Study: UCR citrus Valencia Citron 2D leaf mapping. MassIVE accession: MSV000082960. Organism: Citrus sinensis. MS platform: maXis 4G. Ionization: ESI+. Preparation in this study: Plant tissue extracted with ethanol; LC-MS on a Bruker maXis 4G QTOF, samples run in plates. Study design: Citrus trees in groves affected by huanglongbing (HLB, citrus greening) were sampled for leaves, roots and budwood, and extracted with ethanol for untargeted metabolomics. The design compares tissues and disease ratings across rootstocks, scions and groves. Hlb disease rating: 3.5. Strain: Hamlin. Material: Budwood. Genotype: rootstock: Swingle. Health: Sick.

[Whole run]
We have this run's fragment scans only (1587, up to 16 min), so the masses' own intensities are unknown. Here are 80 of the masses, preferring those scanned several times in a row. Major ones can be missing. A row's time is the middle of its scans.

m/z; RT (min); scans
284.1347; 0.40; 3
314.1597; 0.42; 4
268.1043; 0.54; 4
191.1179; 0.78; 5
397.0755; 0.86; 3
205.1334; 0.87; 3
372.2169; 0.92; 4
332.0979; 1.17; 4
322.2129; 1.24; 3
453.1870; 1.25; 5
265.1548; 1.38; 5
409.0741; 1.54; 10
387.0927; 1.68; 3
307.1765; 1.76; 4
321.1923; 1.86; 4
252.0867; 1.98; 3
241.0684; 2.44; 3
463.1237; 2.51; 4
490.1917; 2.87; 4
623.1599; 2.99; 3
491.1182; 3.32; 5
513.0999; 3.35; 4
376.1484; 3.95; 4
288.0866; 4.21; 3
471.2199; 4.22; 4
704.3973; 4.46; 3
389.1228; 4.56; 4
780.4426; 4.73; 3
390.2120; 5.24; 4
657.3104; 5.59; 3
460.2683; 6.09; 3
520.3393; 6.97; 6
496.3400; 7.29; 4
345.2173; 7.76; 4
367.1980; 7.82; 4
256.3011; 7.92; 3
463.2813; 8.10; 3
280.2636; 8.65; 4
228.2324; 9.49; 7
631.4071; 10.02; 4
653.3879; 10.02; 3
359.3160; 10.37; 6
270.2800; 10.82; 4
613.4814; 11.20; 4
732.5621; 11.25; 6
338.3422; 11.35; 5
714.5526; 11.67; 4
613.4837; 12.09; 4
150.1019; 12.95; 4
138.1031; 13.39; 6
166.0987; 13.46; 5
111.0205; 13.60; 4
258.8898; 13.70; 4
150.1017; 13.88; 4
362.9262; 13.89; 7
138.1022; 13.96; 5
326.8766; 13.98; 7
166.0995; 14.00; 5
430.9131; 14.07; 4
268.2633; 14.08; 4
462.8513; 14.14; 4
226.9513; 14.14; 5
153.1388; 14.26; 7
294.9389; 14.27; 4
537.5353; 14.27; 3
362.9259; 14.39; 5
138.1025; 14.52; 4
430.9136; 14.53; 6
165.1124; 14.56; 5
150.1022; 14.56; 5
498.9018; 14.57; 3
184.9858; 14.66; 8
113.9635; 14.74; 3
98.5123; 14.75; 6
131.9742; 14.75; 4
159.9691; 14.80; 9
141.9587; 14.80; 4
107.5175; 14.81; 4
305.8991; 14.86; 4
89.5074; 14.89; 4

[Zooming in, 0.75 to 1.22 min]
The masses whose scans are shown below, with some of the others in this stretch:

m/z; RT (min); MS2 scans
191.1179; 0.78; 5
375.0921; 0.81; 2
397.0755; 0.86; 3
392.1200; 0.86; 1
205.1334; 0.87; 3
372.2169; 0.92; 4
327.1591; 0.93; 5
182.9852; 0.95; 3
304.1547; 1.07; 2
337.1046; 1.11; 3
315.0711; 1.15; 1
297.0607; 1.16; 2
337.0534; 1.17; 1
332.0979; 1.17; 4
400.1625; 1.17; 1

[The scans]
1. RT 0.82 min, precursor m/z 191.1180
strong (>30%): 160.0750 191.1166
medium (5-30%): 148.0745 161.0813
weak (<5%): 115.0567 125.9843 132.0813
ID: Ion C11H15N2O+, likely [M+H]+ of C11H14N2O; structure open. Estimated probability 0.93. Class: Indoles and derivatives. A better scan would help confirm this.
Ranked candidates for C11H14N2O [M+H]+: N-Methylserotonin, CNCCc1c[nH]c2ccc(O)cc12: 0.22; Norpsilocin, CNCCc1c[nH]c2cccc(O)c12: 0.06; alline, CN1CCC2(O)c3ccccc3NC12: 0.04; not listed: 0.68

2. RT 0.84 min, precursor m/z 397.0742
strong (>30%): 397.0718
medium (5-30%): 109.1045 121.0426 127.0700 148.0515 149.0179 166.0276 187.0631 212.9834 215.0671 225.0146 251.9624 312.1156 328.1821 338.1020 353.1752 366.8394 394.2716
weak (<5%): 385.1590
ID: Ion formula C15H18NaO11+; adduct and structure open. Another ion of the same compound would help confirm this.

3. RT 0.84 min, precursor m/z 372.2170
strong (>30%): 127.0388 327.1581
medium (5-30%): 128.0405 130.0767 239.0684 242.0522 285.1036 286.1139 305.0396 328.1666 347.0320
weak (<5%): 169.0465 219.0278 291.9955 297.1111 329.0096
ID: Best ion formula, uncertain: C22H30NO4+. A better scan would help confirm this. Estimated probability 0.81.

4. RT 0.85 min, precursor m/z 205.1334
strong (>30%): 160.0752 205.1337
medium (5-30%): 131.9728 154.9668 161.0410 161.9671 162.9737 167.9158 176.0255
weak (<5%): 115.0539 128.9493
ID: Best ion formula, uncertain: C12H17N2O+. Estimated probability 0.52.
Ranked candidates for C12H16N2O [M+H]+: 5-Methoxygramine, COc1ccc2[nH]cc(CN(C)C)c2c1: 0.11; not listed: 0.89

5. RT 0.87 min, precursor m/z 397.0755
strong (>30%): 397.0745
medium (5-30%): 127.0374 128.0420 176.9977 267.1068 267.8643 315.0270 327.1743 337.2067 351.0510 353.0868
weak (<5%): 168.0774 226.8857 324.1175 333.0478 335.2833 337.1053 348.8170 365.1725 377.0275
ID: Best ion formula, uncertain: C15H18NaO11+. Another ion of the same compound would help confirm this.

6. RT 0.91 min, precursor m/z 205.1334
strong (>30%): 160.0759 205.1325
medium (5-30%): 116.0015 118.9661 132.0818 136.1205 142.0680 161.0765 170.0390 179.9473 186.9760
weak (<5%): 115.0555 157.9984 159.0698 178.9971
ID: Ion C12H17N2O+, likely [M+H]+ of C12H16N2O; structure open. Estimated probability 0.91. Class: Indoles and derivatives. A better scan would help confirm this.
Ranked candidates for C12H16N2O [M+H]+: Bufotenine, CN(C)CCc1c[nH]c2ccc(O)cc12: 0.26; Psilocin, CN(C)CCc1c[nH]c2cccc(O)c12: 0.08; not listed: 0.66

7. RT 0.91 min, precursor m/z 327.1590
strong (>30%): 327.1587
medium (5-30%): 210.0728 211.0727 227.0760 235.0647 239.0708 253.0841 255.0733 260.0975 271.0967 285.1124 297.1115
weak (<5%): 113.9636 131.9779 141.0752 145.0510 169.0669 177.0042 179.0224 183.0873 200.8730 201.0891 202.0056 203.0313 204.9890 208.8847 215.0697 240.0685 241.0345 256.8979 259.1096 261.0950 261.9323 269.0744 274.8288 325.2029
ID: Ion formula C20H23O4+; adduct and structure open.

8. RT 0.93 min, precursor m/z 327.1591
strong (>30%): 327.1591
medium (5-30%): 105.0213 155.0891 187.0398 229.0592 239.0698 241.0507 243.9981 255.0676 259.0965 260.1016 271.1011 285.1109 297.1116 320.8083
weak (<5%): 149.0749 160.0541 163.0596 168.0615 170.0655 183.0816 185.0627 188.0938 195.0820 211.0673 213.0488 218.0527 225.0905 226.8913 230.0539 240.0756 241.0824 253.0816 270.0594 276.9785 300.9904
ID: Best ion formula, uncertain: C20H23O4+.

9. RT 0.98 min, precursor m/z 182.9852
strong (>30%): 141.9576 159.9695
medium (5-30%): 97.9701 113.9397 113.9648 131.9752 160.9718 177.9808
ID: Reads as inorganic or metal-containing ion. Estimated probability 0.80.

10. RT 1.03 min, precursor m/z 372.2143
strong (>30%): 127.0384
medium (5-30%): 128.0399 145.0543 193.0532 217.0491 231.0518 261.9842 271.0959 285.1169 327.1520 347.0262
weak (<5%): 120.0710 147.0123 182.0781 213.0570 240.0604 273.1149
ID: Best ion formula, uncertain: C22H30NO4+. A better scan would help confirm this. Estimated probability 0.71.

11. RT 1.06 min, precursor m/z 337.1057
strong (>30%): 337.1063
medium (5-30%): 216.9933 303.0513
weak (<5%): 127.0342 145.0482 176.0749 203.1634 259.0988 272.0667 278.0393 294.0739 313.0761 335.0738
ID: Ion formula C18H18NaO5+; adduct and structure open. Another ion of the same compound would help confirm this.

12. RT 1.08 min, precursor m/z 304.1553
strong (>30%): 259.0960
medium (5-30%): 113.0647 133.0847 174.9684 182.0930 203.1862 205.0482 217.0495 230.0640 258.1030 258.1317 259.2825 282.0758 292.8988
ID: Best ion formula, uncertain: C17H22NO4+. A better scan would help confirm this. Estimated probability 0.90.

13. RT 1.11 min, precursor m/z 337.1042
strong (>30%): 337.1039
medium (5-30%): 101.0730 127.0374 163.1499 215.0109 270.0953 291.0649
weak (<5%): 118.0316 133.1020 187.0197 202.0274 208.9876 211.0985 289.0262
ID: Ion formula C18H18NaO5+; adduct and structure open. Another ion of the same compound would help confirm this.

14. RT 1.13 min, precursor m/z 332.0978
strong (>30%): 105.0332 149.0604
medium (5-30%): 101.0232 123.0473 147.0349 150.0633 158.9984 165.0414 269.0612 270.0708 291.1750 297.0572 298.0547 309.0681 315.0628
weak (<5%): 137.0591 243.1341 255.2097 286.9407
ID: Ion C13H18NO9+, likely [M+NH4]+ of C13H14O9; structure open. A better scan would help confirm this. Estimated probability 0.93.
Ranked candidates for C13H14O9 [M+NH4]+: 2-benzoyloxy-3,4,5-trihydroxyhexanedioic acid, O=C(OC(C(=O)O)C(O)C(O)C(O)C(=O)O)c1ccccc1: 0.45; O=C(OC(C(O)C(=O)O)C(O)C(O)C(=O)O)c1ccccc1 (in silico): 0.04; not listed: 0.51

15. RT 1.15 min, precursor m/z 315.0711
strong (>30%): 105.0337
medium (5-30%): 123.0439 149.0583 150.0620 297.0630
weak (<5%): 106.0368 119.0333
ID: Comes out with scan 14, and together they fit one molecule, C13H14O9, as [M+NH4]+ there and [M+H]+ here. Tentatively 2-benzoyloxy-3,4,5-trihydroxyhexanedioic acid, O=C(OC(C(=O)O)C(O)C(O)C(O)C(=O)O)c1ccccc1 (C13H14O9, [M+H]+). Estimated probability 0.63.
Ranked candidates for C13H14O9 [M+H]+: 2-benzoyloxy-3,4,5-trihydroxyhexanedioic acid, O=C(OC(C(=O)O)C(O)C(O)C(O)C(=O)O)c1ccccc1: 0.63; not listed: 0.37

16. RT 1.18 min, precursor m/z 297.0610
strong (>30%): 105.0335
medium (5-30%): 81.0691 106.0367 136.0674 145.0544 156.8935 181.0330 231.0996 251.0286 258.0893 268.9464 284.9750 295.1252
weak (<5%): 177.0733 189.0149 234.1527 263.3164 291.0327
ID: Comes out with scan 15, and together they fit one molecule, C13H14O9, as [M+H]+ there and [M+H-H2O]+ here. So this ion is probably C13H13O8+.
Ranked candidates for C13H12O8 [M+H]+: 2-(2-benzoyloxy-2-oxoethyl)-2-hydroxybutanedioic acid, O=C(O)CC(O)(CC(=O)OC(=O)c1ccccc1)C(=O)O: 0.08; 2-benzoyloxypropane-1,2,3-tricarboxylic acid, O=C(O)CC(CC(=O)O)(OC(=O)c1ccccc1)C(=O)O: 0.05; not listed: 0.87

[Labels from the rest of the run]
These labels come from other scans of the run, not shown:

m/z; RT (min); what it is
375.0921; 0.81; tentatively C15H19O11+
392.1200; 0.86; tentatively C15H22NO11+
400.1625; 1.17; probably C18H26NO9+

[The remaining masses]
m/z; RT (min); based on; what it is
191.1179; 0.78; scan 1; probably C11H14N2O [M+H]+
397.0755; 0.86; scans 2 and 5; probably C15H18NaO11+
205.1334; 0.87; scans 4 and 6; probably C12H16N2O [M+H]+
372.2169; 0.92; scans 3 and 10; tentatively C22H30NO4+
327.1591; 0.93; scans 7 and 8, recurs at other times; probably C20H23O4+ (perhaps background, or a peak's tail)
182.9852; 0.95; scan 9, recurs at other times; probably an inorganic or metal-containing ion (perhaps background, or a peak's tail)
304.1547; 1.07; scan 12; tentatively C17H22NO4+
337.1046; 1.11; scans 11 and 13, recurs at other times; probably C18H18NaO5+ (perhaps background, or a peak's tail)
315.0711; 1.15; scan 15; tentatively 2-benzoyloxy-3,4,5-trihydroxyhexanedioic acid, C13H14O9 [M+H]+
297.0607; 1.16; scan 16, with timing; probably [M+H-H2O]+ of the molecule that gives 315.0711 (C13H14O9)
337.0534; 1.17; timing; probably [M+Na]+ of the molecule that gives 315.0711 (C13H14O9)
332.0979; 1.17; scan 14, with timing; probably [M+NH4]+ of the molecule that gives 315.0711 (C13H14O9)

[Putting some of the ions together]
- At 1.15 min, 4 masses probably come from one molecule, tentatively 2-benzoyloxy-3,4,5-trihydroxyhexanedioic acid (C13H14O9): 315.0711 [M+H]+, 337.0534 [M+Na]+, 332.0979 [M+NH4]+ and 297.0607 [M+H-H2O]+.